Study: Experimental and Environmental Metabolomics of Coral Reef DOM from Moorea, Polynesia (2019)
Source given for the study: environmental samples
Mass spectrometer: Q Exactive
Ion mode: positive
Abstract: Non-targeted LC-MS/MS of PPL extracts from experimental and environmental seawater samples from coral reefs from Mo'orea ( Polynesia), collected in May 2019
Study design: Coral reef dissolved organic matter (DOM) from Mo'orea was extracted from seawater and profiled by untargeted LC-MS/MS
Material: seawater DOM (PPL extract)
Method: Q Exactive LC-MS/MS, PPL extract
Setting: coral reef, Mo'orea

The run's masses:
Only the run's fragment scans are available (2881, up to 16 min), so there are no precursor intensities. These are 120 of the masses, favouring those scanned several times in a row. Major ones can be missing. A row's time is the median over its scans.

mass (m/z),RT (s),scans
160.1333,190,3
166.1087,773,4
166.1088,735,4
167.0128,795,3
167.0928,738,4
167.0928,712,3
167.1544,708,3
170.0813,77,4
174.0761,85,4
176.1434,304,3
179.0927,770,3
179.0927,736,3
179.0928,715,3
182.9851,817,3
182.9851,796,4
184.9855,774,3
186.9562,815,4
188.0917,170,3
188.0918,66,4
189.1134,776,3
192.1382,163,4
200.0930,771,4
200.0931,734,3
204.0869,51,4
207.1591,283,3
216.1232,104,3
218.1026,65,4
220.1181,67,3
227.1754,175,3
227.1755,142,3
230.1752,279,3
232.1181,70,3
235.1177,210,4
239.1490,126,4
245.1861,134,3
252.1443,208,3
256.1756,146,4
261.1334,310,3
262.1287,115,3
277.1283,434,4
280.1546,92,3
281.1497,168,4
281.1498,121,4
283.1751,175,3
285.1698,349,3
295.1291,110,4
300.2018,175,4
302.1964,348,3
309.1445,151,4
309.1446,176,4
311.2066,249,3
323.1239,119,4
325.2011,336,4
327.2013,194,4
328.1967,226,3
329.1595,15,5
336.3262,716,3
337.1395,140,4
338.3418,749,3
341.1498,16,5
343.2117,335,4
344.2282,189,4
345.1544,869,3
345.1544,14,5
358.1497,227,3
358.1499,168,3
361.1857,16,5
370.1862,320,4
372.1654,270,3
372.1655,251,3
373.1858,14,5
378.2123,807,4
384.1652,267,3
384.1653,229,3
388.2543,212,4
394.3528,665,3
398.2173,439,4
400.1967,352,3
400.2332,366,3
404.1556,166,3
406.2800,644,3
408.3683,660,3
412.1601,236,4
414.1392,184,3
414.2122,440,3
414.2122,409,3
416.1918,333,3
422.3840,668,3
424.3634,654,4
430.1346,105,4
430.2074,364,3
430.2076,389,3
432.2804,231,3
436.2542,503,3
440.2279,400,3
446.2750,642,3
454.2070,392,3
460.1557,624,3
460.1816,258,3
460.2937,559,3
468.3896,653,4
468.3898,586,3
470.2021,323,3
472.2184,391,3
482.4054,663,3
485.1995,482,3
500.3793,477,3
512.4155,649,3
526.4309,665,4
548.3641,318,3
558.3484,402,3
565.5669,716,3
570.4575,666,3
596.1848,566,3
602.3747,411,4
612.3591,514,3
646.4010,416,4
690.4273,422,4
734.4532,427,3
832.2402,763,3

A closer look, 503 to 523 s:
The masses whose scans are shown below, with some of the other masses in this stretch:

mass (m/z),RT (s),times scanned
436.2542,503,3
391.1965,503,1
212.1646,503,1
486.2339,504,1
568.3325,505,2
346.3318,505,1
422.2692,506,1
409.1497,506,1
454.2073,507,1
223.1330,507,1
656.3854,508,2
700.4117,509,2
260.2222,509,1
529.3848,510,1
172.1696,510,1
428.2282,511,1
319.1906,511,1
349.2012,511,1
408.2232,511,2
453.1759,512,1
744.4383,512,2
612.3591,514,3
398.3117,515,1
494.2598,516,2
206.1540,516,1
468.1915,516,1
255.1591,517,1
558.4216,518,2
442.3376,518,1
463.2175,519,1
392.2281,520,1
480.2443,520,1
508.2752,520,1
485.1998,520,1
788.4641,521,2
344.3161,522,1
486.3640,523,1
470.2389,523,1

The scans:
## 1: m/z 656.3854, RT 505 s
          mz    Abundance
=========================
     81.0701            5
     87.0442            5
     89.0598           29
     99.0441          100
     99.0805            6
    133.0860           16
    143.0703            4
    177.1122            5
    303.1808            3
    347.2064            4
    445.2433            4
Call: Likely formula C30H54O14 ([M+NH4]+, ion C30H58NO14+). Class: Carboxylic acids and derivatives.
Annotated peaks: 81.0701 = C6H9+ | 87.0442 = C4H7O2+ | 89.0598 = C4H9O2+ | 99.0441 = C5H7O2+ | 99.0805 = C6H11O+ | 133.0860 = C6H13O3+ | 177.1122 = C8H17O4+

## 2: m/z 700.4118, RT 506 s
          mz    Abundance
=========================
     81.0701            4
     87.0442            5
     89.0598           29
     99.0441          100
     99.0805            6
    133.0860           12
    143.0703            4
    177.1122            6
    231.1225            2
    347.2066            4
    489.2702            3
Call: Likely formula C32H58O15 ([M+NH4]+, ion C32H62NO15+). Class: Carboxylic acids and derivatives.
Annotated peaks: 81.0701 = C6H9+ | 87.0442 = C4H7O2+ | 89.0598 = C4H9O2+ | 99.0441 = C5H7O2+ | 99.0805 = C6H11O+ | 133.0860 = C6H13O3+ | 143.0703 = C7H11O3+ | 177.1122 = C8H17O4+ | 347.2066 = C17H31O7+

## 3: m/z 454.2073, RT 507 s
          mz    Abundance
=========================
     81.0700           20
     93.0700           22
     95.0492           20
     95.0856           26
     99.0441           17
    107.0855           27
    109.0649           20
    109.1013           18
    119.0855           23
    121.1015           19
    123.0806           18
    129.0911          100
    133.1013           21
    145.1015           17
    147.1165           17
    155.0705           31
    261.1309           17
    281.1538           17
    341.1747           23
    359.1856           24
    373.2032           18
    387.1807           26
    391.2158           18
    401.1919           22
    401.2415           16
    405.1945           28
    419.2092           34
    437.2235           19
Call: Likely formula C22H28O9 ([M+NH4]+, ion C22H32NO9+). This scan alone may not settle the call.
Annotated peaks: 81.0700 = C6H9+ | 93.0700 = C7H9+ | 95.0492 = C6H7O+ | 95.0856 = C7H11+ | 99.0441 = C5H7O2+ | 107.0855 = C8H11+ | 109.0649 = C7H9O+ | 109.1013 = C8H13+ | 119.0855 = C9H11+ | 121.1015 = C9H13+ | 123.0806 = C8H11O+ | 129.0911 = C7H13O2+ | 133.1013 = C10H13+ | 145.1015 = C11H13+ | 147.1165 = C11H15+ | 155.0705 = C8H11O3+ | 281.1538 = C19H21O2+ | 341.1747 = C21H25O4+ | 359.1856 = C21H27O5+

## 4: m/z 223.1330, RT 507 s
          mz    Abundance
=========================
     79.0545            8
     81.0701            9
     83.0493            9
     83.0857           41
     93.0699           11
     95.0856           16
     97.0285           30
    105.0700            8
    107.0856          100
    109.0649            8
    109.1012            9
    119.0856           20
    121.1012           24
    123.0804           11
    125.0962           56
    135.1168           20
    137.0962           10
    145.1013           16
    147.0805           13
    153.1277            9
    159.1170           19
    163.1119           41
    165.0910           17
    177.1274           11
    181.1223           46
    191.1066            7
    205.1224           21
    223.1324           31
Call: The ion is C13H19O3+.
Annotated peaks: 79.0545 = C6H7+ | 81.0701 = C6H9+ | 83.0493 = C5H7O+ | 83.0857 = C6H11+ | 93.0699 = C7H9+ | 95.0856 = C7H11+ | 97.0285 = C5H5O2+ | 105.0700 = C8H9+ | 107.0856 = C8H11+ | 109.0649 = C7H9O+ | 109.1012 = C8H13+ | 119.0856 = C9H11+ | 121.1012 = C9H13+ | 123.0804 = C8H11O+ | 125.0962 = C8H13O+ | 135.1168 = C10H15+ | 137.0962 = C9H13O+ | 145.1013 = C11H13+ | 147.0805 = C10H11O+ | 153.1277 = C10H17O+ | 159.1170 = C12H15+ | 163.1119 = C11H15O+ | 165.0910 = C10H13O2+ | 177.1274 = C12H17O+ | 181.1223 = C11H17O2+ | 191.1066 = C12H15O2+ | 205.1224 = C13H17O2+ | 223.1324 = C13H19O3+ (precursor)

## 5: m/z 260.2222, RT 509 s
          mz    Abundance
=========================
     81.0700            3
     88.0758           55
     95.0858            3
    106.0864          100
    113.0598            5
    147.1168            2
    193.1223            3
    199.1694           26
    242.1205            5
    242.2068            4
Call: [M+H]+ of C14H29NO3, probably N,N-bis(2-hydroxyethyl)decanamide, CCCCCCCCCC(=O)N(CCO)CCO. Class: Fatty Acyls.
Possible structures for C14H29NO3 [M+H]+ (probability): 0.77 N,N-bis(2-hydroxyethyl)decanamide, CCCCCCCCCC(=O)N(CCO)CCO | 0.23 not listed
Annotated peaks: 88.0758 = C4H10NO+ | 106.0864 = C4H12NO2+ (piece *N(CCO)CCO) | 113.0598 = C6H9O2+ | 199.1694 = C12H23O2+

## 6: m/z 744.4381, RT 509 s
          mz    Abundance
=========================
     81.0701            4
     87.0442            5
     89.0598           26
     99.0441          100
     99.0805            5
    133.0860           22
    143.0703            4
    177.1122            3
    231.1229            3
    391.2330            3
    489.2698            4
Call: Likely formula C34H62O16 ([M+NH4]+, ion C34H66NO16+).
Annotated peaks: 87.0442 = C4H7O2+ | 89.0598 = C4H9O2+ | 99.0441 = C5H7O2+ | 99.0805 = C6H11O+ | 133.0860 = C6H13O3+ | 143.0703 = C7H11O3+

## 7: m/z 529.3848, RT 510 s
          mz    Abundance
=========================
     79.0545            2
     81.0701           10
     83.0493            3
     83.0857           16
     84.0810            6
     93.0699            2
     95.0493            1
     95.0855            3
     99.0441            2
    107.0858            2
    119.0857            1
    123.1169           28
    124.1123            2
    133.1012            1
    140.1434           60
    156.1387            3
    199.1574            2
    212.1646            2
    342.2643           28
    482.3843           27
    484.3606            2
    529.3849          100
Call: Likely formula C28H52N2O7 ([M+H]+, ion C28H53N2O7+).
Annotated peaks: 81.0701 = C6H9+ | 83.0493 = C5H7O+ | 83.0857 = C6H11+ | 84.0810 = C5H10N+ | 95.0855 = C7H11+ | 123.1169 = C9H15+ | 140.1434 = C9H18N+ | 156.1387 = C9H18NO+ | 342.2643 = C19H36NO4+ | 529.3849 = C28H53N2O7+ (precursor)

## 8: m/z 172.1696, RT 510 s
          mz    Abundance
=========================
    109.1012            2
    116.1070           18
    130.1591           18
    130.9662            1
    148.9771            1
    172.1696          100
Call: Likely formula C10H21NO ([M+H]+, ion C10H22NO+). Class: Carboxylic acids and derivatives.
Possible structures for C10H21NO [M+H]+ (probability): 0.17 N,N-Dibutylacetamide, CCCCN(CCCC)C(C)=O | 0.83 not listed
Annotated peaks: 109.1012 = C8H13+ | 116.1070 = C6H14NO+ | 130.1591 = C8H20N+ | 172.1696 = C10H22NO+ (precursor)

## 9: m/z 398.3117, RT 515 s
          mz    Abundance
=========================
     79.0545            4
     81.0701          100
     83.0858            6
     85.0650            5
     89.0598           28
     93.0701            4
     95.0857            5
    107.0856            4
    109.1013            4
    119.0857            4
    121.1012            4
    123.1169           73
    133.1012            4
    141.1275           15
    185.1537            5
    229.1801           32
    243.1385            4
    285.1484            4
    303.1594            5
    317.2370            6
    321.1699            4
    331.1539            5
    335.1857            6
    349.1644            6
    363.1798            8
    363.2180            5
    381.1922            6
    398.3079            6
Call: Tentative composition C19H44NO7+.
Annotated peaks: 79.0545 = C6H7+ | 81.0701 = C6H9+ | 83.0858 = C6H11+ | 85.0650 = C5H9O+ | 89.0598 = C4H9O2+ | 93.0701 = C7H9+ | 95.0857 = C7H11+ | 107.0856 = C8H11+ | 119.0857 = C9H11+ | 123.1169 = C9H15+ | 141.1275 = C9H17O+ | 185.1537 = C11H21O2+ | 398.3079 = C19H44NO7+ (precursor)

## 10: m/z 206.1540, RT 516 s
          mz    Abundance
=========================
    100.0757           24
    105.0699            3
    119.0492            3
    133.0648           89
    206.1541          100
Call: Likely formula C13H19NO ([M+H]+, ion C13H20NO+). Class: Benzene and substituted derivatives.
Annotated peaks: 100.0757 = C5H10NO+ | 133.0648 = C9H9O+ | 206.1541 = C13H20NO+ (precursor)

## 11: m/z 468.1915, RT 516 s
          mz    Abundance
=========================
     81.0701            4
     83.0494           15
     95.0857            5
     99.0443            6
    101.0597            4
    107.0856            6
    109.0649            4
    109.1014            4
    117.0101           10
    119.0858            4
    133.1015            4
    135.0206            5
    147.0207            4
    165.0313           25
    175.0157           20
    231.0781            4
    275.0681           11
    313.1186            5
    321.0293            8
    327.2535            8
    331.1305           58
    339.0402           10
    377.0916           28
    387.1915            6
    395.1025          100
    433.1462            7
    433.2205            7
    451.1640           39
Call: Losses from the precursor: NH3 to 451.1640. Low-mass fragments fit 107.0856 C8H11+, 99.0443 C5H7O2+, 95.0857 C7H11+, 83.0494 C5H7O+. No confident formula. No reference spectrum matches.

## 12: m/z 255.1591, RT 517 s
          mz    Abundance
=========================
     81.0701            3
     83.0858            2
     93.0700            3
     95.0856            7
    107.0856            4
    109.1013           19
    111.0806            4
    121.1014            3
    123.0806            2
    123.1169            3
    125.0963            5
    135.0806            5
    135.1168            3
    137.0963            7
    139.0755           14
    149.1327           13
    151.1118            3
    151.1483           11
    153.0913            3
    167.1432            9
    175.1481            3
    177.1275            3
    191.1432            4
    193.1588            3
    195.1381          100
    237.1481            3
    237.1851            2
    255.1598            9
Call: The ion is C14H23O4+.
Annotated peaks: 95.0856 = C7H11+ | 107.0856 = C8H11+ | 109.1013 = C8H13+ | 125.0963 = C8H13O+ | 135.0806 = C9H11O+ | 137.0963 = C9H13O+ | 139.0755 = C8H11O2+ | 149.1327 = C11H17+ | 151.1483 = C11H19+ | 167.1432 = C11H19O+ | 191.1432 = C13H19O+ | 195.1381 = C12H19O2+ | 255.1598 = C14H23O4+ (precursor)

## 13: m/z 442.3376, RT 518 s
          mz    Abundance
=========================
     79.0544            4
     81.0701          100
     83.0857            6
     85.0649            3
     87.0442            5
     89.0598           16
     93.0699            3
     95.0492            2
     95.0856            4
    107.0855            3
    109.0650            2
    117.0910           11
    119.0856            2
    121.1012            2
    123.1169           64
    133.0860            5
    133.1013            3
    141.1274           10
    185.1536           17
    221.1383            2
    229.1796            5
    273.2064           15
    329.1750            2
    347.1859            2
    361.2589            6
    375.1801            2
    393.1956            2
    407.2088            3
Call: Low-mass fragments fit 141.1274 C9H17O+, 123.1169 C9H15+, 117.0910 C6H13O2+, 89.0598 C4H9O2+, 83.0857 C6H11+, 81.0701 C6H9+. Often a marker: 89.0598 (polyethylene glycol unit); isomers are possible. No confident formula. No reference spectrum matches.

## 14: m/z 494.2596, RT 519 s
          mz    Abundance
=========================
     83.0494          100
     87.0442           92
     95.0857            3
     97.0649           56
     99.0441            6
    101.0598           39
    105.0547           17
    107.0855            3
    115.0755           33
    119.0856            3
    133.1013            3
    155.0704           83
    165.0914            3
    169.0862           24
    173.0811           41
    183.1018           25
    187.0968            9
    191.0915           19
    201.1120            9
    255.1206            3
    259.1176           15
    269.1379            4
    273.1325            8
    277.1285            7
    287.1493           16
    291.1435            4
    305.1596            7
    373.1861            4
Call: Likely formula C22H36O11 ([M+NH4]+, ion C22H40NO11+). Class: Carboxylic acids and derivatives.
Annotated peaks: 83.0494 = C5H7O+ | 87.0442 = C4H7O2+ | 97.0649 = C6H9O+ | 99.0441 = C5H7O2+ | 101.0598 = C5H9O2+ | 105.0547 = C4H9O3+ | 115.0755 = C6H11O2+ | 155.0704 = C8H11O3+ | 169.0862 = C9H13O3+ | 173.0811 = C8H13O4+ | 183.1018 = C10H15O3+ | 187.0968 = C9H15O4+ | 191.0915 = C8H15O5+ | 201.1120 = C10H17O4+ | 259.1176 = C12H19O6+ | 269.1379 = C14H21O5+ | 273.1325 = C13H21O6+ | 277.1285 = C12H21O7+ | 287.1493 = C14H23O6+ | 305.1596 = C14H25O7+

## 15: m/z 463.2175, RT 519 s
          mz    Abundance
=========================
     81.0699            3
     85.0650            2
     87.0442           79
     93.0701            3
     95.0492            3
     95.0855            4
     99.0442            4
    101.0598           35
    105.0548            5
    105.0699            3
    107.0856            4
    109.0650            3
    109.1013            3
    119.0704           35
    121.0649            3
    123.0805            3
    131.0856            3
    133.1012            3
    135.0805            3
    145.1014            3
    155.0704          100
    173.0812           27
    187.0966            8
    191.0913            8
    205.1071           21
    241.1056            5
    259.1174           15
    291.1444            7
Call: Likely formula C21H34O11 ([M+H]+, ion C21H35O11+). Class: Carboxylic acids and derivatives.
Annotated peaks: 87.0442 = C4H7O2+ | 101.0598 = C5H9O2+ | 105.0548 = C4H9O3+ | 107.0856 = C8H11+ | 119.0704 = C5H11O3+ | 155.0704 = C8H11O3+ | 173.0812 = C8H13O4+ | 187.0966 = C9H15O4+ | 191.0913 = C8H15O5+ | 205.1071 = C9H17O5+ | 259.1174 = C12H19O6+ | 291.1444 = C13H23O7+

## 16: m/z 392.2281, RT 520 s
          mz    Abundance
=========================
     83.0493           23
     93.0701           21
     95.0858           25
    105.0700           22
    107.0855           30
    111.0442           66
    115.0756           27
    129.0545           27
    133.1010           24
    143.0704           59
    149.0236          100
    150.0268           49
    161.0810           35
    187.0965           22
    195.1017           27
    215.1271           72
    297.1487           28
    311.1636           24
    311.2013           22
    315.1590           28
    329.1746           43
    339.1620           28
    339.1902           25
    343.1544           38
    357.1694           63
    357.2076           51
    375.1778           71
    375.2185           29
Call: Likely formula C18H30O8 ([M+NH4]+, ion C18H34NO8+).
Annotated peaks: 83.0493 = C5H7O+ | 93.0701 = C7H9+ | 95.0858 = C7H11+ | 105.0700 = C8H9+ | 107.0855 = C8H11+ | 111.0442 = C6H7O2+ | 115.0756 = C6H11O2+ | 129.0545 = C6H9O3+ | 133.1010 = C10H13+ | 143.0704 = C7H11O3+ | 149.0236 = C8H5O3+ | 161.0810 = C7H13O4+ | 187.0965 = C9H15O4+ | 195.1017 = C11H15O3+ | 215.1271 = C11H19O4+

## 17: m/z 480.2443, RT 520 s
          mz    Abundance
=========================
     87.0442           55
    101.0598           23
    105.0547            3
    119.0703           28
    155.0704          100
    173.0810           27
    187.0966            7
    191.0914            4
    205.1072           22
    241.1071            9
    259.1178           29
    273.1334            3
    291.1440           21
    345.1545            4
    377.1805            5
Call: Elutes with scan 15, and together they fit one molecule, C21H34O11, as [M+H]+ there and [M+NH4]+ here. So this ion is probably C21H38NO11+.
Possible structures for C21H34O11 [M+NH4]+ (probability): 0.18 COC(=O)CC(C)OC(=O)CC(C)OC(=O)CC(C)OC(=O)CC(C)OC(=O)CC(C)O (in silico) | 0.82 not listed
Annotated peaks: 87.0442 = C4H7O2+ | 101.0598 = C5H9O2+ | 119.0703 = C5H11O3+ | 155.0704 = C8H11O3+ | 173.0810 = C8H13O4+ | 187.0966 = C9H15O4+ | 205.1072 = C9H17O5+ | 241.1071 = C12H17O5+ | 259.1178 = C12H19O6+ | 291.1440 = C13H23O7+ | 377.1805 = C17H29O9+

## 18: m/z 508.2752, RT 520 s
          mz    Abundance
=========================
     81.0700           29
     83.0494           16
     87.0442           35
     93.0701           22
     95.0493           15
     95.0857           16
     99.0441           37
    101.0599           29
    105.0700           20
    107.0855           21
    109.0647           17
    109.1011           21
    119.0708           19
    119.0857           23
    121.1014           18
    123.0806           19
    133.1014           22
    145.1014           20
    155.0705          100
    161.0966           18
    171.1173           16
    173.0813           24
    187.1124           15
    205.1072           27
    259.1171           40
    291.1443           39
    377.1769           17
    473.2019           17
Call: Tentative composition C23H42NO11+.
Annotated peaks: 81.0700 = C6H9+ | 83.0494 = C5H7O+ | 87.0442 = C4H7O2+ | 93.0701 = C7H9+ | 95.0493 = C6H7O+ | 95.0857 = C7H11+ | 99.0441 = C5H7O2+ | 101.0599 = C5H9O2+ | 105.0700 = C8H9+ | 107.0855 = C8H11+ | 109.0647 = C7H9O+ | 109.1011 = C8H13+ | 119.0708 = C5H11O3+ | 119.0857 = C9H11+ | 121.1014 = C9H13+ | 123.0806 = C8H11O+ | 133.1014 = C10H13+ | 145.1014 = C11H13+ | 155.0705 = C8H11O3+ | 161.0966 = C11H13O+ | 171.1173 = C13H15+ | 173.0813 = C8H13O4+ | 187.1124 = C13H15O+ | 205.1072 = C9H17O5+ | 259.1171 = C12H19O6+ | 291.1443 = C13H23O7+

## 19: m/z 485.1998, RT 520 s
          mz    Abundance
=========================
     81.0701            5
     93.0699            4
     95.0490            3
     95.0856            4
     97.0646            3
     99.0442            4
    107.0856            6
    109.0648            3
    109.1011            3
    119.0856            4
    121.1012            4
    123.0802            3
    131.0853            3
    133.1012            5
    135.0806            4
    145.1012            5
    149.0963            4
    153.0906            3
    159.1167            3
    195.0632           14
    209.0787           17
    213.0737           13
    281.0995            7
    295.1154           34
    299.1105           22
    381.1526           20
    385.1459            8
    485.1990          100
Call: Elutes with scan 15, and together they fit one molecule, C21H34O11, as [M+H]+ there and [M+Na]+ here. That would make the ion C21H34NaO11+.
Annotated peaks: 81.0701 = C6H9+ | 93.0699 = C7H9+ | 95.0490 = C6H7O+ | 95.0856 = C7H11+ | 97.0646 = C6H9O+ | 99.0442 = C5H7O2+ | 107.0856 = C8H11+ | 109.0648 = C7H9O+ | 109.1011 = C8H13+ | 119.0856 = C9H11+ | 121.1012 = C9H13+ | 123.0802 = C8H11O+ | 131.0853 = C10H11+ | 133.1012 = C10H13+ | 135.0806 = C9H11O+ | 145.1012 = C11H13+ | 149.0963 = C10H13O+ | 153.0906 = C9H13O2+ | 159.1167 = C12H15+ | 195.0632 = C8H12NaO4+ | 209.0787 = C9H14NaO4+ | 213.0737 = C8H14NaO5+ | 281.0995 = C12H18NaO6+ | 295.1154 = C13H20NaO6+ | 299.1105 = C12H20NaO7+ | 381.1526 = C17H26NaO8+ | 485.1990 = C21H34NaO11+ (precursor)

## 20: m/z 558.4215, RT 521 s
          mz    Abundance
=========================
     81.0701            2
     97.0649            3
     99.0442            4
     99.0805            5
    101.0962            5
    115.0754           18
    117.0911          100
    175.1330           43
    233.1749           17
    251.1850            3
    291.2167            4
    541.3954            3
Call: Tentatively PPG (9), CC(O)COC(C)COC(C)COC(C)COC(C)COC(C)COC(C)COC(C)COC(C)CO (C27H56O10, [M+NH4]+). Class: Organooxygen compounds.
Possible structures for C27H56O10 [M+NH4]+ (probability): 0.67 PPG (9), CC(O)COC(C)COC(C)COC(C)COC(C)COC(C)COC(C)COC(C)COC(C)CO | 0.33 not listed
Annotated peaks: 99.0805 = C6H11O+ | 101.0962 = C6H13O+ | 115.0754 = C6H11O2+ | 117.0911 = C6H13O2+ | 175.1330 = C9H19O3+ | 233.1749 = C12H25O4+ | 291.2167 = C15H31O5+

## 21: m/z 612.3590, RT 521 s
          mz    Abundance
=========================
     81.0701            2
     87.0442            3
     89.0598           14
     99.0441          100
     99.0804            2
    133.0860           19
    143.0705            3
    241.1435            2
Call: Likely formula C28H50O13 ([M+NH4]+, ion C28H54NO13+). Class: Carboxylic acids and derivatives.
Annotated peaks: 89.0598 = C4H9O2+ | 99.0441 = C5H7O2+ | 133.0860 = C6H13O3+

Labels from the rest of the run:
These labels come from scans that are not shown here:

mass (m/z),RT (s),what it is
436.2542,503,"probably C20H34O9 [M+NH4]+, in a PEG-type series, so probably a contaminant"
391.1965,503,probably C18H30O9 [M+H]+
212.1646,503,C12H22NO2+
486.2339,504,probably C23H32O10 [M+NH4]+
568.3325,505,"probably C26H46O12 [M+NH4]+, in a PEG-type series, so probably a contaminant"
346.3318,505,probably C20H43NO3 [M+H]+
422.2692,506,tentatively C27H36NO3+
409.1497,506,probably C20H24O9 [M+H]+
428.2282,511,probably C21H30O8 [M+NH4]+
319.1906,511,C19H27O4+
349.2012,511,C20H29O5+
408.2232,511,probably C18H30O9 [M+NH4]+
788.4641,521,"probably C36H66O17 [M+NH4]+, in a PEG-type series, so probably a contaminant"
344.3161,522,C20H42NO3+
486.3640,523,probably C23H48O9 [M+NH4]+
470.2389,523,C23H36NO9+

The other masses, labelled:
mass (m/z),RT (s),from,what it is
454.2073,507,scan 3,probably C22H28O9 [M+NH4]+
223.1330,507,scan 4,C13H19O3+
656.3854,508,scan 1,"probably C30H54O14 [M+NH4]+, in a PEG-type series, so probably a contaminant"
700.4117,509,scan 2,"probably C32H58O15 [M+NH4]+, in a PEG-type series, so probably a contaminant"
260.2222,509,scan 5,"likely N,N-bis(2-hydroxyethyl)decanamide, C14H29NO3 [M+H]+, usually a lab contaminant"
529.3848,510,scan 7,probably C28H52N2O7 [M+H]+
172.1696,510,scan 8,probably C10H21NO [M+H]+
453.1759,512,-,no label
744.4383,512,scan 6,"probably C34H62O16 [M+NH4]+, in a PEG-type series, so probably a contaminant"
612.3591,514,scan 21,"probably C28H50O13 [M+NH4]+, in a PEG-type series, so probably a contaminant"
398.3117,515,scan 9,tentatively C19H44NO7+
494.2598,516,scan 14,probably C22H36O11 [M+NH4]+
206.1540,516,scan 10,probably C13H19NO [M+H]+
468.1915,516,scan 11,no label
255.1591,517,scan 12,C14H23O4+
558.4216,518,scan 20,"tentatively PPG (9), C27H56O10 [M+NH4]+, usually a lab contaminant"
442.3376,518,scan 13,no label
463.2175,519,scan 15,probably C21H34O11 [M+H]+
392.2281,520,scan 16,"probably C18H30O8 [M+NH4]+, in a PEG-type series, so probably a contaminant"
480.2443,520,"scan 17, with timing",probably [M+NH4]+ of the molecule that gives 463.2175 (C21H34O11)
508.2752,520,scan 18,tentatively C23H42NO11+
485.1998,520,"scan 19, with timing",probably [M+Na]+ of the molecule that gives 463.2175 (C21H34O11)

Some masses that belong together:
- At 519 s, 3 masses probably come from one molecule, C21H34O11: 463.2175 [M+H]+, 485.1998 [M+Na]+ and 480.2443 [M+NH4]+.